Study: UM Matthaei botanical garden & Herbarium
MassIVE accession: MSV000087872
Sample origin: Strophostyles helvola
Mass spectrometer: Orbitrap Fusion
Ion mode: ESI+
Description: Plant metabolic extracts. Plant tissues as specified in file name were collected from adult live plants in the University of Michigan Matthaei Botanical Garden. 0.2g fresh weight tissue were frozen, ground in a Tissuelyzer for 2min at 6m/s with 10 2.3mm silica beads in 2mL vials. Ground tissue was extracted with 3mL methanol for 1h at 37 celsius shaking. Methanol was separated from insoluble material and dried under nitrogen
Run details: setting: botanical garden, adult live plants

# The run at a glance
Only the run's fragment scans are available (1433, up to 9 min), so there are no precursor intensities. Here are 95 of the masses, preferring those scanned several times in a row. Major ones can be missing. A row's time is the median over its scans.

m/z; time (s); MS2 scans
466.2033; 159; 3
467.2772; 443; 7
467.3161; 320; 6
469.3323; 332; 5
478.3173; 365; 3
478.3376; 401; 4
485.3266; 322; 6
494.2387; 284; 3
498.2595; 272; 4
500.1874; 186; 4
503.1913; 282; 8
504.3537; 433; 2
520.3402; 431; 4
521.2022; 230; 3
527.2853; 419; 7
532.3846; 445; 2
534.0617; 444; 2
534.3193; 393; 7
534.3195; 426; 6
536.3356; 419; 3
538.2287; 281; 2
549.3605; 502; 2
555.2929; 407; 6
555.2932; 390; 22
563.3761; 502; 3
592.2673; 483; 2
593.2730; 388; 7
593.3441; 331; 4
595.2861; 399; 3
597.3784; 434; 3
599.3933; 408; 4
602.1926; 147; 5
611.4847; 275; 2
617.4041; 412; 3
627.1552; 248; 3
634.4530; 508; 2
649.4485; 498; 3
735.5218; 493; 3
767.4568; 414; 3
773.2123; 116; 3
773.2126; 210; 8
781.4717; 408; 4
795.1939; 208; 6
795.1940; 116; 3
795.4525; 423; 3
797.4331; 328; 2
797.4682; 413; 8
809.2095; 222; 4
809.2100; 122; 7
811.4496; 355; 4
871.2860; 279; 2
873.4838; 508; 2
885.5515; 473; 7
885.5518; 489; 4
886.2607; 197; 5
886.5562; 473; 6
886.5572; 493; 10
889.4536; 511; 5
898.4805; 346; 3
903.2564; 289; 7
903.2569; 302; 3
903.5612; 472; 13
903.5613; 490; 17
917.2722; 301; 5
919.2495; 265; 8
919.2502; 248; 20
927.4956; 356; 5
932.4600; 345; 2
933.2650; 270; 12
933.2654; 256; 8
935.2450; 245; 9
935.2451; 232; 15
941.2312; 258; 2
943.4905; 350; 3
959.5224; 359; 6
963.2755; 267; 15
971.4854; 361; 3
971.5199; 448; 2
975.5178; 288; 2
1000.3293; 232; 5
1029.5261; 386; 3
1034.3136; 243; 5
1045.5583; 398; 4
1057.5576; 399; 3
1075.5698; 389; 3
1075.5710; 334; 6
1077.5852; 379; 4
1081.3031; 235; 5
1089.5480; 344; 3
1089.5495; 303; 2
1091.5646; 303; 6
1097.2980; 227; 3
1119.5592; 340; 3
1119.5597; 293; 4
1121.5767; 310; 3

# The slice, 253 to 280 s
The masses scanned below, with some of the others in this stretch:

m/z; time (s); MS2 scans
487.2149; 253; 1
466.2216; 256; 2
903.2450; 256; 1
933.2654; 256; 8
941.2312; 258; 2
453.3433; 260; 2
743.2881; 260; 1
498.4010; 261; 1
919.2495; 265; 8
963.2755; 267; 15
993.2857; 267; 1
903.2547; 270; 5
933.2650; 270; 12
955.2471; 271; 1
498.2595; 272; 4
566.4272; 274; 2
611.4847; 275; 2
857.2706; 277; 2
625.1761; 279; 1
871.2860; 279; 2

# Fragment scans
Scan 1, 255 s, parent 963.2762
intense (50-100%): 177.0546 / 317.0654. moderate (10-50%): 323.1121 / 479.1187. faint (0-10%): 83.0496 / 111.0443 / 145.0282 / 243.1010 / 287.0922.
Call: Composition C44H51O24+; not identified further. Class: Flavonoids.
Annotated peaks:
- 83.0496 = C5H7O+
- 111.0443 = C6H7O2+
- 145.0282 = C9H5O2+
- 177.0546 = C10H9O3+
- 243.1010 = C15H15O3+
- 287.0922 = C16H15O5+
- 317.0654 = C16H13O7+
- 323.1121 = C16H19O7+
- 479.1187 = C22H23O12+

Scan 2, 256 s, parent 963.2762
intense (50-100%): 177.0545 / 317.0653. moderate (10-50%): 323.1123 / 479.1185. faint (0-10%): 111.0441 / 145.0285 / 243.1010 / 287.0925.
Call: Composition C44H51O24+; not identified further. Class: Flavonoids.
Annotated peaks:
- 111.0441 = C6H7O2+
- 145.0285 = C9H5O2+
- 177.0545 = C10H9O3+
- 243.1010 = C15H15O3+
- 287.0925 = C16H15O5+
- 317.0653 = C16H13O7+
- 323.1123 = C16H19O7+
- 479.1185 = C22H23O12+

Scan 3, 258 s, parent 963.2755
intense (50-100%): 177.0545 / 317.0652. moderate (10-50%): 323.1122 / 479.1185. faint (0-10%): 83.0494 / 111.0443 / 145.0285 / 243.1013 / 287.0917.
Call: Likely formula C44H50O24 ([M+H]+, ion C44H51O24+). Class: Flavonoids.
Annotated peaks:
- 83.0494 = C5H7O+
- 111.0443 = C6H7O2+
- 145.0285 = C9H5O2+
- 177.0545 = C10H9O3+
- 243.1013 = C15H15O3+
- 287.0917 = C16H15O5+
- 317.0652 = C16H13O7+
- 323.1122 = C16H19O7+
- 479.1185 = C22H23O12+
Ranked candidates for C44H50O24 [M+H]+:
- COc1cc(C=CC(=O)OC2C(C)OC(OCC3OC(Oc4c(-c5ccc(O)c(OC)c5)oc5cc(OC6OC(CO)C(O)C(O)C6O)cc(O)c5c4=O)C(O)C(O)C3O)C(O)C2O)ccc1O (in silico) (15%)
- COc1cc(C=CC(=O)OCC2OC(OC3C(Oc4c(-c5ccc(O)c(OC)c5)oc5cc(O)cc(O)c5c4=O)OC(COC4OC(C)C(O)C(O)C4O)C(O)C3O)C(O)C(O)C2O)ccc1O (6%)
- COc1cc(C=CC(=O)OCC2OC(OC3C(Oc4c(-c5ccc(O)c(OC)c5)oc5cc(OC6OC(C)C(O)C(O)C6O)cc(O)c5c4=O)OC(CO)C(O)C3O)C(O)C(O)C2O)ccc1O (5%)
- not listed (74%)

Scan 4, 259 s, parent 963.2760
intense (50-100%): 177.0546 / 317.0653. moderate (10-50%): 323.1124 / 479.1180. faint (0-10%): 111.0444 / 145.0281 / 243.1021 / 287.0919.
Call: Composition C44H51O24+; not identified further. Class: Flavonoids.
Annotated peaks:
- 111.0444 = C6H7O2+
- 145.0281 = C9H5O2+
- 177.0546 = C10H9O3+
- 243.1021 = C15H15O3+
- 287.0919 = C16H15O5+
- 317.0653 = C16H13O7+
- 323.1124 = C16H19O7+
- 479.1180 = C22H23O12+

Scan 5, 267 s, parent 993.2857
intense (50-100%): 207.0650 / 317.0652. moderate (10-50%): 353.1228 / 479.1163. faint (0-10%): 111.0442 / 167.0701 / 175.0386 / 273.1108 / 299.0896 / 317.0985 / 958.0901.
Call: Likely formula C45H52O25 ([M+H]+, ion C45H53O25+). Class: Flavonoids.
Annotated peaks:
- 111.0442 = C6H7O2+
- 167.0701 = C9H11O3+
- 175.0386 = C10H7O3+
- 207.0650 = C11H11O4+
- 317.0652 = C16H13O7+
- 353.1228 = C17H21O8+
Ranked candidates for C45H52O25 [M+H]+:
- COc1cc(-c2oc3cc(OC4OC(C)C(O)C(O)C4O)cc(O)c3c(=O)c2OC2OC(CO)C(O)C(O)C2OC2OC(COC(=O)C=Cc3cc(OC)c(O)c(OC)c3)C(O)C(O)C2O)ccc1O (12%)
- COc1cc(-c2oc3cc(O)cc(O)c3c(=O)c2OC2OC(COC3OC(C)C(O)C(O)C3O)C(O)C(O)C2OC2OC(COC(=O)C=Cc3cc(OC)c(O)c(OC)c3)C(O)C(O)C2O)ccc1O (in silico) (7%)
- COc1cc(-c2oc3cc(OC4OC(CO)C(O)C(O)C4O)cc(O)c3c(=O)c2OC2OC(COC3OC(C)C(O)C(O)C3O)C(O)C(O)C2OC(=O)C=Cc2cc(OC)c(O)c(OC)c2)ccc1O (in silico) (3%)
- not listed (78%)

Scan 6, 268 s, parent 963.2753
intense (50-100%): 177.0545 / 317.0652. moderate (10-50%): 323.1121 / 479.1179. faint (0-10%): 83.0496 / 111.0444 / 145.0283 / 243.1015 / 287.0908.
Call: Composition C44H51O24+; not identified further. Class: Flavonoids.
Annotated peaks:
- 83.0496 = C5H7O+
- 111.0444 = C6H7O2+
- 145.0283 = C9H5O2+
- 177.0545 = C10H9O3+
- 243.1015 = C15H15O3+
- 287.0908 = C16H15O5+
- 317.0652 = C16H13O7+
- 323.1121 = C16H19O7+
- 479.1179 = C22H23O12+

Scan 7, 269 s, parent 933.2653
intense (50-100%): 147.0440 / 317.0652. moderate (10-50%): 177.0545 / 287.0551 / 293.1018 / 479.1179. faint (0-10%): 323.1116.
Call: Composition C43H49O23+; not identified further. Class: Flavonoids.
Annotated peaks:
- 147.0440 = C9H7O2+
- 177.0545 = C10H9O3+
- 287.0551 = C15H11O6+
- 293.1018 = C15H17O6+
- 317.0652 = C16H13O7+
- 323.1116 = C16H19O7+
- 479.1179 = C22H23O12+

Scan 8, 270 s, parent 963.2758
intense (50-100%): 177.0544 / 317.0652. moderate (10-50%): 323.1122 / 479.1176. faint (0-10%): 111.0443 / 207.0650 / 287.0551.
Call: Likely formula C44H50O24 ([M+H]+, ion C44H51O24+). Class: Flavonoids.
Annotated peaks:
- 111.0443 = C6H7O2+
- 177.0544 = C10H9O3+
- 207.0650 = C11H11O4+
- 287.0551 = C15H11O6+
- 317.0652 = C16H13O7+
- 323.1122 = C16H19O7+
- 479.1176 = C22H23O12+
Ranked candidates for C44H50O24 [M+H]+:
- COc1cc(C=CC(=O)OC2C(C)OC(OCC3OC(Oc4c(-c5ccc(O)c(OC)c5)oc5cc(OC6OC(CO)C(O)C(O)C6O)cc(O)c5c4=O)C(O)C(O)C3O)C(O)C2O)ccc1O (in silico) (15%)
- COc1cc(C=CC(=O)OCC2OC(OC3C(Oc4c(-c5ccc(O)c(OC)c5)oc5cc(O)cc(O)c5c4=O)OC(COC4OC(C)C(O)C(O)C4O)C(O)C3O)C(O)C(O)C2O)ccc1O (6%)
- COc1cc(C=CC(=O)OCC2OC(OC3C(Oc4c(-c5ccc(O)c(OC)c5)oc5cc(OC6OC(C)C(O)C(O)C6O)cc(O)c5c4=O)OC(CO)C(O)C3O)C(O)C(O)C2O)ccc1O (5%)
- not listed (74%)

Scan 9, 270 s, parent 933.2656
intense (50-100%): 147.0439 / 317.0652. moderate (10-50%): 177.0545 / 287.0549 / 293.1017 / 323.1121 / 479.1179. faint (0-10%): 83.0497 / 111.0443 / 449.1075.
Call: Composition C43H49O23+; not identified further. Class: Flavonoids.
Annotated peaks:
- 83.0497 = C5H7O+
- 111.0443 = C6H7O2+
- 147.0439 = C9H7O2+
- 177.0545 = C10H9O3+
- 287.0549 = C15H11O6+
- 293.1017 = C15H17O6+
- 317.0652 = C16H13O7+
- 323.1121 = C16H19O7+
- 449.1075 = C21H21O11+
- 479.1179 = C22H23O12+

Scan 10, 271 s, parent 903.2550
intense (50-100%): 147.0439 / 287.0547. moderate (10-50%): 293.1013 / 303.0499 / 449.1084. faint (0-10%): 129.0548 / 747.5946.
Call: Likely formula C42H46O22 ([M+H]+, ion C42H47O22+). Class: Flavonoids.
Annotated peaks:
- 129.0548 = C6H9O3+
- 147.0439 = C9H7O2+
- 287.0547 = C15H11O6+
- 293.1013 = C15H17O6+
- 303.0499 = C15H11O7+
- 449.1084 = C21H21O11+
Ranked candidates for C42H46O22 [M+H]+:
- CC1OC(OCC2OC(Oc3c(-c4ccc(O)c(O)c4)oc4cc(OC5OC(C)C(O)C(O)C5O)cc(O)c4c3=O)C(O)C(O)C2OC(=O)C=Cc2ccc(O)cc2)C(O)C(O)C1O (19%)
- CC1OC(Oc2cc(O)c3c(=O)c(OC4OC(COC(=O)C=Cc5ccc(O)cc5)C(O)C(O)C4OC4OC(C)C(O)C(O)C4O)c(-c4ccc(O)c(O)c4)oc3c2)C(O)C(O)C1O (12%)
- Sarmenoside II, CC1OC(Oc2cc(O)c3c(=O)c(OC4OC(C)C(O)C(O)C4OC4OC(COC(=O)C=Cc5ccc(O)cc5)C(O)C(O)C4O)c(-c4ccc(O)c(O)c4)oc3c2)C(O)C(O)C1O (3%)
- not listed (66%)

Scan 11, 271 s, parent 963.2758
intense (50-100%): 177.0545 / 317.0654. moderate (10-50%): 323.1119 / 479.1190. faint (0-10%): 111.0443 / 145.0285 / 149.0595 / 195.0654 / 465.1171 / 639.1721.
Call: Likely formula C44H50O24 ([M+H]+, ion C44H51O24+). Class: Flavonoids.
Annotated peaks:
- 111.0443 = C6H7O2+
- 145.0285 = C9H5O2+
- 149.0595 = C9H9O2+
- 177.0545 = C10H9O3+
- 195.0654 = C10H11O4+
- 317.0654 = C16H13O7+
- 323.1119 = C16H19O7+
- 465.1171 = C25H21O9+
- 479.1190 = C22H23O12+
- 639.1721 = C32H31O14+
Ranked candidates for C44H50O24 [M+H]+:
- COc1cc(C=CC(=O)OC2C(C)OC(OCC3OC(Oc4c(-c5ccc(O)c(OC)c5)oc5cc(OC6OC(CO)C(O)C(O)C6O)cc(O)c5c4=O)C(O)C(O)C3O)C(O)C2O)ccc1O (in silico) (15%)
- COc1cc(C=CC(=O)OCC2OC(OC3C(Oc4c(-c5ccc(O)c(OC)c5)oc5cc(O)cc(O)c5c4=O)OC(COC4OC(C)C(O)C(O)C4O)C(O)C3O)C(O)C(O)C2O)ccc1O (6%)
- COc1cc(C=CC(=O)OCC2OC(OC3C(Oc4c(-c5ccc(O)c(OC)c5)oc5cc(OC6OC(C)C(O)C(O)C6O)cc(O)c5c4=O)OC(CO)C(O)C3O)C(O)C(O)C2O)ccc1O (5%)
- not listed (74%)

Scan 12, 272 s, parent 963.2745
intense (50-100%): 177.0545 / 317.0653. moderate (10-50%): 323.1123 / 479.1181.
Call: Composition C44H51O24+; not identified further. Class: Flavonoids.
Annotated peaks:
- 177.0545 = C10H9O3+
- 317.0653 = C16H13O7+
- 323.1123 = C16H19O7+
- 479.1181 = C22H23O12+

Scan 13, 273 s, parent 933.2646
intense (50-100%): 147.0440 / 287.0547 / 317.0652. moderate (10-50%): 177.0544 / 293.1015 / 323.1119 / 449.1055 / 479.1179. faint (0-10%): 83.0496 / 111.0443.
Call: Composition C43H49O23+; not identified further. Class: Flavonoids.
Annotated peaks:
- 83.0496 = C5H7O+
- 111.0443 = C6H7O2+
- 147.0440 = C9H7O2+
- 177.0544 = C10H9O3+
- 287.0547 = C15H11O6+
- 293.1015 = C15H17O6+
- 317.0652 = C16H13O7+
- 323.1119 = C16H19O7+
- 479.1179 = C22H23O12+

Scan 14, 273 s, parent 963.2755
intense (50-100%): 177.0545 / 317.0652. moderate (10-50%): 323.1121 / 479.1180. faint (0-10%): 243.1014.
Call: Composition C44H51O24+; not identified further. Class: Flavonoids.
Annotated peaks:
- 177.0545 = C10H9O3+
- 243.1014 = C15H15O3+
- 317.0652 = C16H13O7+
- 323.1121 = C16H19O7+
- 479.1180 = C22H23O12+

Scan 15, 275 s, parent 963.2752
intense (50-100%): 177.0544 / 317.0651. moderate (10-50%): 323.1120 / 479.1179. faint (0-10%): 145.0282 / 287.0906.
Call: Composition C44H51O24+; not identified further. Class: Flavonoids.
Annotated peaks:
- 145.0282 = C9H5O2+
- 177.0544 = C10H9O3+
- 287.0906 = C16H15O5+
- 317.0651 = C16H13O7+
- 323.1120 = C16H19O7+
- 479.1179 = C22H23O12+

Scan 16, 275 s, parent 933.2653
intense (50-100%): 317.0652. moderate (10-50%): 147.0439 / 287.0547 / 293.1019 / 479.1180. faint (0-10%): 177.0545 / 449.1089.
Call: Composition C43H49O23+; not identified further. Class: Flavonoids.
Annotated peaks:
- 147.0439 = C9H7O2+
- 177.0545 = C10H9O3+
- 287.0547 = C15H11O6+
- 293.1019 = C15H17O6+
- 317.0652 = C16H13O7+
- 449.1089 = C21H21O11+
- 479.1180 = C22H23O12+

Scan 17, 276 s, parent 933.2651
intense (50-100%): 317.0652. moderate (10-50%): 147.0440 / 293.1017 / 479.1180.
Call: Composition C43H49O23+; not identified further. Class: Flavonoids.
Annotated peaks:
- 147.0440 = C9H7O2+
- 293.1017 = C15H17O6+
- 317.0652 = C16H13O7+
- 479.1180 = C22H23O12+

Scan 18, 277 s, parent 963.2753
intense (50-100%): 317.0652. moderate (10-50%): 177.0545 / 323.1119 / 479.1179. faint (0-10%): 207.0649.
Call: Composition C44H51O24+; not identified further. Class: Flavonoids.
Annotated peaks:
- 177.0545 = C10H9O3+
- 207.0649 = C11H11O4+
- 317.0652 = C16H13O7+
- 323.1119 = C16H19O7+
- 479.1179 = C22H23O12+

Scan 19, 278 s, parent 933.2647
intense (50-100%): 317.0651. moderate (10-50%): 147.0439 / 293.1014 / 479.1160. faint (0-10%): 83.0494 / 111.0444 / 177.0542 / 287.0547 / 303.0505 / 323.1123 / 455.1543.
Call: Composition C43H49O23+; not identified further. Class: Flavonoids.
Annotated peaks:
- 83.0494 = C5H7O+
- 111.0444 = C6H7O2+
- 147.0439 = C9H7O2+
- 177.0542 = C10H9O3+
- 287.0547 = C15H11O6+
- 293.1014 = C15H17O6+
- 303.0505 = C15H11O7+
- 317.0651 = C16H13O7+
- 323.1123 = C16H19O7+
- 455.1543 = C21H27O11+

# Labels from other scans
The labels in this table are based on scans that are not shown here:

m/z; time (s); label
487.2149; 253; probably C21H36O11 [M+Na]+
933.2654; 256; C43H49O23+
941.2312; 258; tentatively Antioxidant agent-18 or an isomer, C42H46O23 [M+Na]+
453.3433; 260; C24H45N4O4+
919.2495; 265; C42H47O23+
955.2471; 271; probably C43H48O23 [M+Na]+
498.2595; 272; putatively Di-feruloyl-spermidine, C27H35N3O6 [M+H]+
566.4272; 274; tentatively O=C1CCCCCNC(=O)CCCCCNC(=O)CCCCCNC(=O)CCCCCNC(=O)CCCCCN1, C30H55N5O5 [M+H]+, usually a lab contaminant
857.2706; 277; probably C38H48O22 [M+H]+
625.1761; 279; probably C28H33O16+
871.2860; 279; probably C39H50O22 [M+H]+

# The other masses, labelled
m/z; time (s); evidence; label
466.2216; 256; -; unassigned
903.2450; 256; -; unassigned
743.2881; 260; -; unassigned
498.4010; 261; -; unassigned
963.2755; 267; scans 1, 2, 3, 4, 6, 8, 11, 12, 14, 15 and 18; probably C44H50O24 [M+H]+
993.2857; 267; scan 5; probably C45H52O25 [M+H]+
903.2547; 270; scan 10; probably C42H46O22 [M+H]+
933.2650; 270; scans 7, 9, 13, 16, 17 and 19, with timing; probably [M+H]+ of the molecule that gives 955.2471 (C43H48O23)
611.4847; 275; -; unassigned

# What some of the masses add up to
- At 271 s, 2 masses probably come from one molecule, C43H48O23: 955.2471 [M+Na]+ and 933.2650 [M+H]+.